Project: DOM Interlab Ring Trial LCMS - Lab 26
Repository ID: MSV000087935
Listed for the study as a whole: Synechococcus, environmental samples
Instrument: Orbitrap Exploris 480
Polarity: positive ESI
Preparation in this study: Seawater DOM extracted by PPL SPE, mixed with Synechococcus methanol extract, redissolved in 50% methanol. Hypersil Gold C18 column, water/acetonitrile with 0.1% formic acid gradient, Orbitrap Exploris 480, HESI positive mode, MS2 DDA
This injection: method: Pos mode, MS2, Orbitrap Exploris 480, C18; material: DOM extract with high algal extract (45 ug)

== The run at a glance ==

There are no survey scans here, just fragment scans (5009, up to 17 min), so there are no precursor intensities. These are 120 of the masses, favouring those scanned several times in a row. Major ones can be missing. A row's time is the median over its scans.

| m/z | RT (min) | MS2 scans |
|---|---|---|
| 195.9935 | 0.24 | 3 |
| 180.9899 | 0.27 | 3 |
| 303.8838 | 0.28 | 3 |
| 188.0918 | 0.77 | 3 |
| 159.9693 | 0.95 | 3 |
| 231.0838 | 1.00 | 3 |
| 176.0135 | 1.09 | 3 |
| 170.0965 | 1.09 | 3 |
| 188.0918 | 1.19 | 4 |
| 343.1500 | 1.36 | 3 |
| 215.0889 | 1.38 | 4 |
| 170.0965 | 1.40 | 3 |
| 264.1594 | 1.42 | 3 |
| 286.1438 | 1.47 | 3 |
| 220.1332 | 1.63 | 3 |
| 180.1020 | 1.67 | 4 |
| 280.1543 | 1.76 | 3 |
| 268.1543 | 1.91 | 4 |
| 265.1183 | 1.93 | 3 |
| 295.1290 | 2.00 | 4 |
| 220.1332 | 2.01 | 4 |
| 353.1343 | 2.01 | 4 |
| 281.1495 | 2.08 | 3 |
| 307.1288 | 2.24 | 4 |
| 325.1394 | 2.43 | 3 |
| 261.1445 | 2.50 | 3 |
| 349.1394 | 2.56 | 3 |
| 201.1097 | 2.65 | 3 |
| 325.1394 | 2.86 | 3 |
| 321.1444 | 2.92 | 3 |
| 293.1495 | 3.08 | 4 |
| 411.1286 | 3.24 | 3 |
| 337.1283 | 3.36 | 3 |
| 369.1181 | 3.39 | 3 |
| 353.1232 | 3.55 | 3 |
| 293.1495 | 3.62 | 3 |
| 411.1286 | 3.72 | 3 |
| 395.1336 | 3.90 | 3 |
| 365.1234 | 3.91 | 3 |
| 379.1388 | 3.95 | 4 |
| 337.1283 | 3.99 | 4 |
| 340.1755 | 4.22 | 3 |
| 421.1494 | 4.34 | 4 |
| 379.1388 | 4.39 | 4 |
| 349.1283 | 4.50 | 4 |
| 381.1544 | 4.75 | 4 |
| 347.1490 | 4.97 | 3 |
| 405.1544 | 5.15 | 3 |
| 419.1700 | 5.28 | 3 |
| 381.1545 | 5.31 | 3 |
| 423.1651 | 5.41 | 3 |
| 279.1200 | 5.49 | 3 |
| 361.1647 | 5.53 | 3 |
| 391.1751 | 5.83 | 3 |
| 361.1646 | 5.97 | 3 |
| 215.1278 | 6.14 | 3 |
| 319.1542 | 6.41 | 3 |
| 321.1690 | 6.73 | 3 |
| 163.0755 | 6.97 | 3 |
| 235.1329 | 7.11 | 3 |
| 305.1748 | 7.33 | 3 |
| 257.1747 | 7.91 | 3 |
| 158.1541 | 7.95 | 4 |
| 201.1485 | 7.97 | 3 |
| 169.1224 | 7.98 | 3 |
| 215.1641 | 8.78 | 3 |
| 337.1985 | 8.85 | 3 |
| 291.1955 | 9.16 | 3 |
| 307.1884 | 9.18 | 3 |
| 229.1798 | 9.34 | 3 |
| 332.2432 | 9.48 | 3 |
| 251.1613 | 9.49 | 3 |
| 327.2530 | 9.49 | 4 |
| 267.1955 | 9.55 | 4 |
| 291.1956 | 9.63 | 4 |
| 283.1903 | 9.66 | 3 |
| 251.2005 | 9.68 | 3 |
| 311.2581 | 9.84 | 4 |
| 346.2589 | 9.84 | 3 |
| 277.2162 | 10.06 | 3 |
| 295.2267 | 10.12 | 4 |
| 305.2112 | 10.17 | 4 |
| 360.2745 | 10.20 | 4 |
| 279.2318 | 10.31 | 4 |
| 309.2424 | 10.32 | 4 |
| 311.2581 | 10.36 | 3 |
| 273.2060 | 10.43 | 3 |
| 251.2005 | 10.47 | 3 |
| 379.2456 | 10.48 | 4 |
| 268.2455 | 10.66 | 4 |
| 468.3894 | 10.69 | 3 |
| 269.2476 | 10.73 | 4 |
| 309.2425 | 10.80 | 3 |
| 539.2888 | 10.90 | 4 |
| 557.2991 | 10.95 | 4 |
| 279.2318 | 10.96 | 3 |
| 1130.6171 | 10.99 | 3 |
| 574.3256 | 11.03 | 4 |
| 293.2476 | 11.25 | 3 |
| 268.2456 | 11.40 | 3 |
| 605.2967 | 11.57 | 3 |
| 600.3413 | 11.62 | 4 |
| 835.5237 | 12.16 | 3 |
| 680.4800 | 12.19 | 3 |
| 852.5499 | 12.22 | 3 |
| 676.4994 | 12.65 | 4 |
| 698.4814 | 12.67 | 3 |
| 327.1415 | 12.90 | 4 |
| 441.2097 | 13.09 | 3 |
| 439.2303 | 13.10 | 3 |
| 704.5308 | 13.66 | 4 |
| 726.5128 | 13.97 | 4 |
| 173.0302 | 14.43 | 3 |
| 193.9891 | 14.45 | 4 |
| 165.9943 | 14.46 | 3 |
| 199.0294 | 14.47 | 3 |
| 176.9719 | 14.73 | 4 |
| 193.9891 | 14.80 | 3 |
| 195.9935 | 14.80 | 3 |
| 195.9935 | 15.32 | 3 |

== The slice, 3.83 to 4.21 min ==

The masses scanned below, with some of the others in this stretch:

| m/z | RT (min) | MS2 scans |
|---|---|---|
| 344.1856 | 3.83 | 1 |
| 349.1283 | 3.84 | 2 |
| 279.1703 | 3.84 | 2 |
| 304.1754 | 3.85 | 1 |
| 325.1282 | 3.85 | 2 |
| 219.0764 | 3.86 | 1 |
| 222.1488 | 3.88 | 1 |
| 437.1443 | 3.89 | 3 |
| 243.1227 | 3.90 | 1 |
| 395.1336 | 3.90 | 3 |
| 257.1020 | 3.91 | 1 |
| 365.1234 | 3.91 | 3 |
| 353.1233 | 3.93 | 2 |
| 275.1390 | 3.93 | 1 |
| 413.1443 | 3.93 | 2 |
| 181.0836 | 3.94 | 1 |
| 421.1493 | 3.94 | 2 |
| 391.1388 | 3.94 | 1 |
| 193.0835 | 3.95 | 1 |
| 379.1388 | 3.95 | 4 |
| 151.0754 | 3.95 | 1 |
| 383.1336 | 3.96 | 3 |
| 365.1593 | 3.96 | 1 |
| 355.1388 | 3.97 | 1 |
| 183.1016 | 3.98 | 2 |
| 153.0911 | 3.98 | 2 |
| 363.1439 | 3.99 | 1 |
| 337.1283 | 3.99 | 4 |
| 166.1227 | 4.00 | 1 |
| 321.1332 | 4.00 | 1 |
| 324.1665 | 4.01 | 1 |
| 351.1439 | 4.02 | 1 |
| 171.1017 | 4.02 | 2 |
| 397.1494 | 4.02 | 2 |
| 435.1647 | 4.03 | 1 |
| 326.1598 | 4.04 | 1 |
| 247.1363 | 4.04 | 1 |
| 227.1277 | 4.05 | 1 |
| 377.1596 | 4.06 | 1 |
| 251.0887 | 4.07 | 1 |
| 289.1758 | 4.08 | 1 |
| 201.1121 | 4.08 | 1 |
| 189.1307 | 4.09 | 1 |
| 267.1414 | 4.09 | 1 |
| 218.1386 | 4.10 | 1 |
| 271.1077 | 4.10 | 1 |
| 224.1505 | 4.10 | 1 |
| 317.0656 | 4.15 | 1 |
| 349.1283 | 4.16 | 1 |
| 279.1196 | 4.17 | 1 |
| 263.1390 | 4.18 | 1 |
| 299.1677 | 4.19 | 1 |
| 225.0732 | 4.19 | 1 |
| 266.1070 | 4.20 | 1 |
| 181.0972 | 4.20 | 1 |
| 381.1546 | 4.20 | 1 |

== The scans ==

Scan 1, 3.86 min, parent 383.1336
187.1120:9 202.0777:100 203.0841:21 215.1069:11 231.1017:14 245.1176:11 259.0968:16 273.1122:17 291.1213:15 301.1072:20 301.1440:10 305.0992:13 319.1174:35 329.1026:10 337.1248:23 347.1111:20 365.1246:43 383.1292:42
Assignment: Likely formula C18H22O9 ([M+H]+, ion C18H23O9+).
Fragment ions:
m/z 187.1120 C13H15O+ (C5H8O8 lost)
m/z 215.1069 C14H15O2+ (C4H8O7 lost)
m/z 231.1017 C14H15O3+ (C4H8O6 lost)
m/z 245.1176 C15H17O3+ (C3H6O6 lost)
m/z 259.0968 C15H15O4+ (C3H8O5 lost)
m/z 273.1122 C16H17O4+ (C2H6O5 lost)
m/z 301.1072 C17H17O5+
m/z 319.1174 C17H19O6+ (CH2O2 + H2O lost)
m/z 329.1026 C18H17O6+ (3 H2O lost)
m/z 383.1292 C18H23O9+ (precursor)

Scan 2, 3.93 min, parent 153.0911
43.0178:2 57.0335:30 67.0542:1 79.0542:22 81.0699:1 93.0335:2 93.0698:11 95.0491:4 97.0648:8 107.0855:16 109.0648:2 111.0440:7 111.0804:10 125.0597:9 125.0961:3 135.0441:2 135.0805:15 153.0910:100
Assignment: Composition C9H13O2+; not identified further.
Fragment ions:
m/z 43.0178 C2H3O+ (C7H10O lost)
m/z 57.0335 C3H5O+ (C6H8O lost)
m/z 67.0542 C5H7+ (C4H6O2 lost)
m/z 79.0542 C6H7+ (C3H6O2 lost)
m/z 81.0699 C6H9+ (C3H4O2 lost)
m/z 93.0335 C6H5O+ (C3H8O lost)
m/z 93.0698 C7H9+ (C2H4O2 lost)
m/z 95.0491 C6H7O+ (C3H6O lost)
m/z 97.0648 C6H9O+ (C3H4O lost)
m/z 107.0855 C8H11+ (CH2O2 lost)
m/z 109.0648 C7H9O+ (C2H4O lost)
m/z 111.0440 C6H7O2+ (C3H6 lost)
m/z 111.0804 C7H11O+ (C2H2O lost)
m/z 125.0597 C7H9O2+ (C2H4 lost)
m/z 125.0961 C8H13O+ (CO lost)
m/z 135.0805 C9H11O+ (H2O lost)
m/z 153.0910 C9H13O2+ (precursor)

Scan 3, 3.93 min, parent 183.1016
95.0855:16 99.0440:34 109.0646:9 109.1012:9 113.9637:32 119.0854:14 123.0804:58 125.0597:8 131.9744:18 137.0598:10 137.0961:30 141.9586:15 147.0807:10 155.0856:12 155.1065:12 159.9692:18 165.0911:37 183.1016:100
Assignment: Composition C10H15O3+; not identified further.
Fragment ions:
m/z 95.0855 C7H11+ (C3H4O3 lost)
m/z 99.0440 C5H7O2+ (C5H8O lost)
m/z 109.0646 C7H9O+ (C3H6O2 lost)
m/z 109.1012 C8H13+ (C2H2O3 lost)
m/z 119.0854 C9H11+ (CH2O2 + H2O lost)
m/z 125.0597 C7H9O2+ (C3H6O lost)
m/z 137.0598 C8H9O2+ (C2H6O lost)
m/z 137.0961 C9H13O+ (CH2O2 lost)
m/z 147.0807 C10H11O+ (2 H2O lost)
m/z 155.1065 C9H15O2+ (CO lost)
m/z 165.0911 C10H13O2+ (H2O lost)
m/z 183.1016 C10H15O3+ (precursor)

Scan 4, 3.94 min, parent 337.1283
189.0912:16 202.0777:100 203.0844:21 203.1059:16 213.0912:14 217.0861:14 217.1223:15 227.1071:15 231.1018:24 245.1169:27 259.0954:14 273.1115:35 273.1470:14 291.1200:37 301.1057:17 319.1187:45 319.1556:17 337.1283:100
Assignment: Composition C17H21O7+; not identified further.
Fragment ions:
m/z 189.0912 C12H13O2+ (C5H8O5 lost)
m/z 203.1059 C13H15O2+ (C4H6O5 lost)
m/z 213.0912 C14H13O2+ (C3H8O5 lost)
m/z 217.0861 C13H13O3+ (C4H8O4 lost)
m/z 217.1223 C14H17O2+ (C3H4O5 lost)
m/z 227.1071 C15H15O2+ (C2H6O5 lost)
m/z 231.1018 C14H15O3+ (C3H6O4 lost)
m/z 245.1169 C15H17O3+ (C2H4O4 lost)
m/z 273.1115 C16H17O4+ (CH2O2 + H2O lost)
m/z 337.1283 C17H21O7+ (precursor)

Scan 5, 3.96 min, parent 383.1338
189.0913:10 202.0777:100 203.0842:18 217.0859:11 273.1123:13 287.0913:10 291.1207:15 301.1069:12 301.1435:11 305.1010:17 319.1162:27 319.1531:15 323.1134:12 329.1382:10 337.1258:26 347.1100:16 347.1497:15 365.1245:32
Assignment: Likely formula C18H22O9 ([M+H]+, ion C18H23O9+).

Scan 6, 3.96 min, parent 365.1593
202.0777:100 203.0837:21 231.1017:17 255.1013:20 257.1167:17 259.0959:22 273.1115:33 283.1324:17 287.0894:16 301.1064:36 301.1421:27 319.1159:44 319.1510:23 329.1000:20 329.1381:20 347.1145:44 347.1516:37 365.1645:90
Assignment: Precursor loses 2 H2O to 329.1381, CH2O2 + H2O to 301.1421.

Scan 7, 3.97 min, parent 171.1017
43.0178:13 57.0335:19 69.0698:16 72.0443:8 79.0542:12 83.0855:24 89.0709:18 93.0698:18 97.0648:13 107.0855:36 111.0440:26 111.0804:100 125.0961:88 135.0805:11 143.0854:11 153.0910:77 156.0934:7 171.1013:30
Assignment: Composition C9H15O3+; not identified further.
Fragment ions:
m/z 43.0178 C2H3O+ (C7H12O2 lost)
m/z 57.0335 C3H5O+ (C6H10O2 lost)
m/z 69.0698 C5H9+ (C4H6O3 lost)
m/z 79.0542 C6H7+ (C3H8O3 lost)
m/z 83.0855 C6H11+ (C3H4O3 lost)
m/z 93.0698 C7H9+ (C2H6O3 lost)
m/z 97.0648 C6H9O+ (C3H6O2 lost)
m/z 107.0855 C8H11+ (CH2O2 + H2O lost)
m/z 111.0440 C6H7O2+ (C3H8O lost)
m/z 111.0804 C7H11O+ (C2H4O2 lost)
m/z 125.0961 C8H13O+ (CH2O2 lost)
m/z 135.0805 C9H11O+ (2 H2O lost)
m/z 153.0910 C9H13O2+ (H2O lost)
m/z 171.1013 C9H15O3+ (precursor)

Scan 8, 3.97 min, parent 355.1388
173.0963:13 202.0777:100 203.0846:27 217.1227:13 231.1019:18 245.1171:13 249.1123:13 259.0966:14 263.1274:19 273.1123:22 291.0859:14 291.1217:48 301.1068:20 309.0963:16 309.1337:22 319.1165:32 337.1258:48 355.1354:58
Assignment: Precursor loses 2 H2O to 319.1165, CH2O2 to 309.1337, 3 H2O to 301.1068, CH2O2 + H2O to 291.1217.

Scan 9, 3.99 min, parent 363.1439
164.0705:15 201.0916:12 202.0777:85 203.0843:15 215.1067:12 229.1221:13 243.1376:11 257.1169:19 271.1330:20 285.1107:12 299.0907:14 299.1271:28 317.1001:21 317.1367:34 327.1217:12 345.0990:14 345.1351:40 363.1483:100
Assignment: Precursor loses 2 H2O to 327.1217, CH2O2 + H2O to 299.1271, C6H10O5 to 201.0916.

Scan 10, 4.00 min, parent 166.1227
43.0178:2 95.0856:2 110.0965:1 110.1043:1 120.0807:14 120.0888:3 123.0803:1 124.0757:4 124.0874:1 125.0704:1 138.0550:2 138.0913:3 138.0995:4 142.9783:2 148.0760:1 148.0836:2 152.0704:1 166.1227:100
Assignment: Composition C10H16NO+; not identified further.
Fragment ions:
m/z 43.0178 C2H3O+ (C8H13N lost)
m/z 95.0856 C7H11+ (C3H5NO lost)
m/z 110.0965 C7H12N+ (C3H4O lost)
m/z 120.0807 C8H10N+ (C2H6O lost)
m/z 124.0757 C7H10NO+ (C3H6 lost)
m/z 138.0913 C8H12NO+ (C2H4 lost)
m/z 166.1227 C10H16NO+ (precursor)

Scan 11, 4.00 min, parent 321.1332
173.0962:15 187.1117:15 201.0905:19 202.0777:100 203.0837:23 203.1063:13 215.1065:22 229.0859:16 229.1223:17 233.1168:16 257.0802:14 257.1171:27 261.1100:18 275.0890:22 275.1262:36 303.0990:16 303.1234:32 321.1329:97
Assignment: Likely formula C17H20O6 ([M+H]+, ion C17H21O6+).
Fragment ions:
m/z 173.0962 C12H13O+ (C5H8O5 lost)
m/z 187.1117 C13H15O+ (C4H6O5 lost)
m/z 201.0905 C13H13O2+ (C4H8O4 lost)
m/z 203.1063 C13H15O2+ (C4H6O4 lost)
m/z 215.1065 C14H15O2+ (C3H6O4 lost)
m/z 229.0859 C14H13O3+ (C3H8O3 lost)
m/z 229.1223 C15H17O2+ (C2H4O4 lost)
m/z 233.1168 C14H17O3+ (C3H4O3 lost)
m/z 257.0802 C15H13O4+
m/z 257.1171 C16H17O3+ (CH2O2 + H2O lost)
m/z 303.1234 C17H19O5+ (H2O lost)
m/z 321.1329 C17H21O6+ (precursor)

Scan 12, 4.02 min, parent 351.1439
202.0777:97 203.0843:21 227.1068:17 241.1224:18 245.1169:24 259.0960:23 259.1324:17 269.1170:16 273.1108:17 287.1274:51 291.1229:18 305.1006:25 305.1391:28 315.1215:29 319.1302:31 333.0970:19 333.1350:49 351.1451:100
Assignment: Likely formula C18H22O7 ([M+H]+, ion C18H23O7+).
Fragment ions:
m/z 227.1068 C15H15O2+ (C3H8O5 lost)
m/z 241.1224 C16H17O2+ (C2H6O5 lost)
m/z 245.1169 C15H17O3+ (C3H6O4 lost)
m/z 259.0960 C15H15O4+ (C3H8O3 lost)
m/z 259.1324 C16H19O3+ (C2H4O4 lost)
m/z 269.1170 C17H17O3+
m/z 287.1274 C17H19O4+ (CH2O2 + H2O lost)
m/z 291.1229 C16H19O5+ (C2H4O2 lost)
m/z 305.1391 C17H21O5+ (CH2O2 lost)
m/z 351.1451 C18H23O7+ (precursor)

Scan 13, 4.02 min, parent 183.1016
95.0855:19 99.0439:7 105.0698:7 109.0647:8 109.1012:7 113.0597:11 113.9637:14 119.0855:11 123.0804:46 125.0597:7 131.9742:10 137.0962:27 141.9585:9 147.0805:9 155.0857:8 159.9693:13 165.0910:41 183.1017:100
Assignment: Composition C10H15O3+; not identified further.
Fragment ions:
m/z 95.0855 C7H11+ (C3H4O3 lost)
m/z 99.0439 C5H7O2+ (C5H8O lost)
m/z 105.0698 C8H9+ (C2H6O3 lost)
m/z 109.0647 C7H9O+ (C3H6O2 lost)
m/z 109.1012 C8H13+ (C2H2O3 lost)
m/z 113.0597 C6H9O2+ (C4H6O lost)
m/z 119.0855 C9H11+ (CH2O2 + H2O lost)
m/z 125.0597 C7H9O2+ (C3H6O lost)
m/z 137.0962 C9H13O+ (CH2O2 lost)
m/z 147.0805 C10H11O+ (2 H2O lost)
m/z 165.0910 C10H13O2+ (H2O lost)
m/z 183.1017 C10H15O3+ (precursor)

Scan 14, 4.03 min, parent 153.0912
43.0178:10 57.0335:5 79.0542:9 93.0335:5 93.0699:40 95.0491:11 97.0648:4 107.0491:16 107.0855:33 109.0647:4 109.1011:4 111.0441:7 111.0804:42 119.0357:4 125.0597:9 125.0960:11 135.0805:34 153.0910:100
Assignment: Composition C9H13O2+; not identified further.
Fragment ions:
m/z 43.0178 C2H3O+ (C7H10O lost)
m/z 57.0335 C3H5O+ (C6H8O lost)
m/z 79.0542 C6H7+ (C3H6O2 lost)
m/z 93.0335 C6H5O+ (C3H8O lost)
m/z 93.0699 C7H9+ (C2H4O2 lost)
m/z 95.0491 C6H7O+ (C3H6O lost)
m/z 97.0648 C6H9O+ (C3H4O lost)
m/z 107.0491 C7H7O+ (C2H6O lost)
m/z 107.0855 C8H11+ (CH2O2 lost)
m/z 109.0647 C7H9O+ (C2H4O lost)
m/z 109.1011 C8H13+ (CO2 lost)
m/z 111.0441 C6H7O2+ (C3H6 lost)
m/z 111.0804 C7H11O+ (C2H2O lost)
m/z 125.0597 C7H9O2+ (C2H4 lost)
m/z 125.0960 C8H13O+ (CO lost)
m/z 135.0805 C9H11O+ (H2O lost)
m/z 153.0910 C9H13O2+ (precursor)

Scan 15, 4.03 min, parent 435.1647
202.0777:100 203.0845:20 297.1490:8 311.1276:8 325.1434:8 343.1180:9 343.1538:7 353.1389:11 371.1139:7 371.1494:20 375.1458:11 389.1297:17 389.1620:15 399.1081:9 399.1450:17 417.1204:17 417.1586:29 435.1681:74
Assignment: Precursor loses CH2O2 + H2O to 371.1494.

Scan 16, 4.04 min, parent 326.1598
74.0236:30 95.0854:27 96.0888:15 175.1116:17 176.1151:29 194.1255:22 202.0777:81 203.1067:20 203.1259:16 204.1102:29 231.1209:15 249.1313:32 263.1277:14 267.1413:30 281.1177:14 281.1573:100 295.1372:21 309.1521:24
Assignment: Best ion formula, uncertain: C16H24NO6+. Much of the strong signal is not assigned to this ion.

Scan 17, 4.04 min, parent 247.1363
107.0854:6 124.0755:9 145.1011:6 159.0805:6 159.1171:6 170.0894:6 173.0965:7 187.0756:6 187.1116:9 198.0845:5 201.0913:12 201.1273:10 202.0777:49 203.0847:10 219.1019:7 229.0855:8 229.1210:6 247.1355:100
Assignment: Unassigned.

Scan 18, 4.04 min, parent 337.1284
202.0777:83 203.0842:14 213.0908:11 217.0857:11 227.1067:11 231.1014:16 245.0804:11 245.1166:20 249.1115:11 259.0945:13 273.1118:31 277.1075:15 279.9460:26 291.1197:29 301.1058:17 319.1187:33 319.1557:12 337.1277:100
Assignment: Likely formula C17H20O7 ([M+H]+, ion C17H21O7+).
Fragment ions:
m/z 213.0908 C14H13O2+ (C3H8O5 lost)
m/z 217.0857 C13H13O3+ (C4H8O4 lost)
m/z 227.1067 C15H15O2+ (C2H6O5 lost)
m/z 231.1014 C14H15O3+ (C3H6O4 lost)
m/z 245.0804 C14H13O4+ (C3H8O3 lost)
m/z 245.1166 C15H17O3+ (C2H4O4 lost)
m/z 249.1115 C14H17O4+ (C3H4O3 lost)
m/z 273.1118 C16H17O4+ (CH2O2 + H2O lost)
m/z 277.1075 C15H17O5+ (C2H4O2 lost)
m/z 337.1277 C17H21O7+ (precursor)

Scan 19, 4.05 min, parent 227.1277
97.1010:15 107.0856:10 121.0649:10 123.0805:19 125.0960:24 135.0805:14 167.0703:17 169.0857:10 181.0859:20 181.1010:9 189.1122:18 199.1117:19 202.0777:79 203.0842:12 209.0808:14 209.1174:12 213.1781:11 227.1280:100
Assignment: Composition C12H19O4+; not identified further.
Fragment ions:
m/z 97.1010 C7H13+ (C5H6O4 lost)
m/z 107.0856 C8H11+ (C4H8O4 lost)
m/z 121.0649 C8H9O+ (C4H10O3 lost)
m/z 125.0960 C8H13O+ (C4H6O3 lost)
m/z 135.0805 C9H11O+ (C3H8O3 lost)
m/z 167.0703 C9H11O3+ (C3H8O lost)
m/z 169.0857 C9H13O3+ (C3H6O lost)
m/z 181.0859 C10H13O3+ (C2H6O lost)
m/z 189.1122 C9H17O4+ (C3H2 lost)
m/z 209.1174 C12H17O3+ (H2O lost)
m/z 227.1280 C12H19O4+ (precursor)

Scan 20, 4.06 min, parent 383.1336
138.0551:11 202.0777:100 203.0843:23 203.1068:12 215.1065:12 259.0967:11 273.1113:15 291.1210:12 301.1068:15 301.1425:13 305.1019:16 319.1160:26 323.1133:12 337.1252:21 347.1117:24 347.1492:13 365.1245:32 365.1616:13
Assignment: Likely formula C18H22O9 ([M+H]+, ion C18H23O9+).
Fragment ions:
m/z 203.1068 C13H15O2+ (C5H8O7 lost)
m/z 215.1065 C14H15O2+ (C4H8O7 lost)
m/z 259.0967 C15H15O4+ (C3H8O5 lost)
m/z 273.1113 C16H17O4+ (C2H6O5 lost)
m/z 301.1068 C17H17O5+
m/z 305.1019 C16H17O6+ (C2H6O3 lost)
m/z 323.1133 C16H19O7+ (C2H4O2 lost)
m/z 347.1117 C18H19O7+ (2 H2O lost)

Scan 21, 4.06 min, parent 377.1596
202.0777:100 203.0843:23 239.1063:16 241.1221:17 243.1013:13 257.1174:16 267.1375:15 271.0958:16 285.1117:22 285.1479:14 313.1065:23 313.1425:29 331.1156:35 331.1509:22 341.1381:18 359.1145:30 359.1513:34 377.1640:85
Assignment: Precursor loses 2 H2O to 341.1381, CH2O2 + H2O to 313.1425.

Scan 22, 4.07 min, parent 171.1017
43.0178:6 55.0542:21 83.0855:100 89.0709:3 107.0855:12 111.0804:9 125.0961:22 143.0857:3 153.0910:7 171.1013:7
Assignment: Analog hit: Suberic acid | O=C(O)CCCCCCC(=O)O | [M+H-H2O]+ | delta +14.0157 | +CH2. 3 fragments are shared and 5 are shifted. That gives C9H15O3+. The link is tentative.
Fragment ions:
m/z 55.0542 C4H7+ (C5H8O3 lost)
m/z 83.0855 C6H11+ (C3H4O3 lost)
m/z 107.0855 C8H11+ (CH2O2 + H2O lost)
m/z 111.0804 C7H11O+ (C2H4O2 lost)
m/z 125.0961 C8H13O+ (CH2O2 lost)
m/z 153.0910 C9H13O2+ (H2O lost)
m/z 171.1013 C9H15O3+ (precursor)

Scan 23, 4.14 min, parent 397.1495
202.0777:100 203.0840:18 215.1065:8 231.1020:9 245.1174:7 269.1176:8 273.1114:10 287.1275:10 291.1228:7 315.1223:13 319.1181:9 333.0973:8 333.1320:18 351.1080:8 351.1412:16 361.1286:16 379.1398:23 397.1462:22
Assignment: Likely formula C19H24O9 ([M+H]+, ion C19H25O9+).
Fragment ions:
m/z 215.1065 C14H15O2+ (C5H10O7 lost)
m/z 231.1020 C14H15O3+ (C5H10O6 lost)
m/z 245.1174 C15H17O3+ (C4H8O6 lost)
m/z 269.1176 C17H17O3+
m/z 273.1114 C16H17O4+ (C3H8O5 lost)
m/z 287.1275 C17H19O4+ (C2H6O5 lost)
m/z 291.1228 C16H19O5+ (C3H6O4 lost)
m/z 315.1223 C18H19O5+
m/z 319.1181 C17H19O6+ (C2H6O3 lost)
m/z 333.0973 C17H17O7+
m/z 351.1080 C17H19O8+ (C2H6O lost)
m/z 361.1286 C19H21O7+ (2 H2O lost)
m/z 379.1398 C19H23O8+ (H2O lost)
m/z 397.1462 C19H25O9+ (precursor)

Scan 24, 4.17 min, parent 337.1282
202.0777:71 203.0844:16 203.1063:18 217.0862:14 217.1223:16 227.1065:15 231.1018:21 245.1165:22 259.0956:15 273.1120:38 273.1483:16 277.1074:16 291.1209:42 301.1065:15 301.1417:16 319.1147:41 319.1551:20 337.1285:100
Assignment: Composition C17H21O7+; not identified further.
Fragment ions:
m/z 203.1063 C13H15O2+ (C4H6O5 lost)
m/z 217.0862 C13H13O3+ (C4H8O4 lost)
m/z 217.1223 C14H17O2+ (C3H4O5 lost)
m/z 227.1065 C15H15O2+ (C2H6O5 lost)
m/z 231.1018 C14H15O3+ (C3H6O4 lost)
m/z 245.1165 C15H17O3+ (C2H4O4 lost)
m/z 259.0956 C15H15O4+ (C2H6O3 lost)
m/z 273.1120 C16H17O4+ (CH2O2 + H2O lost)
m/z 277.1074 C15H17O5+ (C2H4O2 lost)
m/z 301.1065 C17H17O5+ (2 H2O lost)
m/z 337.1285 C17H21O7+ (precursor)

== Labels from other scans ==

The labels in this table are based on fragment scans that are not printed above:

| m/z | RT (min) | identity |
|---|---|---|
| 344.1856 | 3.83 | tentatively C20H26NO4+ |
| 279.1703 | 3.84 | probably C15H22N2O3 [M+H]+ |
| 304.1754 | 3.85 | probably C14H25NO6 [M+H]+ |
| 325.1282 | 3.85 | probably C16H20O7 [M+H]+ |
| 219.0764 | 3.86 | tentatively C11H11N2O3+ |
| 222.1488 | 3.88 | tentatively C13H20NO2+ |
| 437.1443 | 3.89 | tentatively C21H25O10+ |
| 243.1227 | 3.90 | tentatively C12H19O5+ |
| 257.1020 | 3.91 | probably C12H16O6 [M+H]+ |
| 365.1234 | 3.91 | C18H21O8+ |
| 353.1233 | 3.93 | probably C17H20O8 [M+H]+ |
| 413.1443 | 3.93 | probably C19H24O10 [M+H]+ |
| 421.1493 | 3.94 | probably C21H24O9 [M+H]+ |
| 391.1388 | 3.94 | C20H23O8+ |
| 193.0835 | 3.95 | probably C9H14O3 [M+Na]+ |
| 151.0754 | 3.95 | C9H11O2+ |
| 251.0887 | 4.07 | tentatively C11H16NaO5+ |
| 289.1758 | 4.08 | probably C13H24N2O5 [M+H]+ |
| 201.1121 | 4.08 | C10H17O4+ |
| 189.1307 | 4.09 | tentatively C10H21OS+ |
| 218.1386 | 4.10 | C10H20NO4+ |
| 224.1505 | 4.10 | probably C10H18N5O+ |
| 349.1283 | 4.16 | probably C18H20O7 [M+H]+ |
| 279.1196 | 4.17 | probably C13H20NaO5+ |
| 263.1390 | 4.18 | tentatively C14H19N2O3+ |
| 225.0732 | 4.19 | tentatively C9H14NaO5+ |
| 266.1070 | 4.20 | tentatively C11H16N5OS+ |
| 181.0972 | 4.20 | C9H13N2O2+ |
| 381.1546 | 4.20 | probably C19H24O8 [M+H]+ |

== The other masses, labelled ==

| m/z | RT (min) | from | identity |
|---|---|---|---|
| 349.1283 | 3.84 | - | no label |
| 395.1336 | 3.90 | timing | probably [M+H-H2O]+ of the molecule that gives 413.1443 (C19H24O10) |
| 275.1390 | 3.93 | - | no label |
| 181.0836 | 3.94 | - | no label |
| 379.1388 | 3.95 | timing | probably [M+H-H2O]+ of the molecule that gives 397.1494 (C19H24O9) |
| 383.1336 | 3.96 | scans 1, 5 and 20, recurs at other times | probably C18H22O9 [M+H]+ (perhaps background, or a peak's tail) |
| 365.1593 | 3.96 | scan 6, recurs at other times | no label (perhaps background, or a peak's tail) |
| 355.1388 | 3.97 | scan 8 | no label |
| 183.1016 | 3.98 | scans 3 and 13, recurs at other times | C10H15O3+ (perhaps background, or a peak's tail) |
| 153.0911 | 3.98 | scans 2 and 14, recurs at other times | C9H13O2+ (perhaps background, or a peak's tail) |
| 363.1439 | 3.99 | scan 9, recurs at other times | no label (perhaps background, or a peak's tail) |
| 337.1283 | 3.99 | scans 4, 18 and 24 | probably C17H20O7 [M+H]+ |
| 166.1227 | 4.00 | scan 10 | C10H16NO+ |
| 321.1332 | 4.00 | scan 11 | probably C17H20O6 [M+H]+ |
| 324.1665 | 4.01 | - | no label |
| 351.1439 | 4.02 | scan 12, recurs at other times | probably C18H22O7 [M+H]+ (perhaps background, or a peak's tail) |
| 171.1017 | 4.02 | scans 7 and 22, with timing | probably [M+H]+ of the molecule that gives 193.0835 (C9H14O3) |
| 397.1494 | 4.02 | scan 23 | probably C19H24O9 [M+H]+ |
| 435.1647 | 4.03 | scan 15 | no label |
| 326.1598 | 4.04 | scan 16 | tentatively C16H24NO6+ (the spectrum may be mixed) |
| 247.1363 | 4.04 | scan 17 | no label |
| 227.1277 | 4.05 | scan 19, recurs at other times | C12H19O4+ (perhaps background, or a peak's tail) |
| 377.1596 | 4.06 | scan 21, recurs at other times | no label (perhaps background, or a peak's tail) |
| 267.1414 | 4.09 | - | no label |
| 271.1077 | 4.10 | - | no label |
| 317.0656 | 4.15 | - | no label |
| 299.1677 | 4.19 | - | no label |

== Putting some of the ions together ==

- At 3.93 min, 2 masses probably come from one molecule, C19H24O10: 413.1443 [M+H]+ and 395.1336 [M+H-H2O]+.
- At 3.95 min, 2 masses probably come from one molecule, C9H14O3: 193.0835 [M+Na]+ and 171.1017 [M+H]+.
- At 4.02 min, 2 masses probably come from one molecule, C19H24O9: 397.1494 [M+H]+ and 379.1388 [M+H-H2O]+.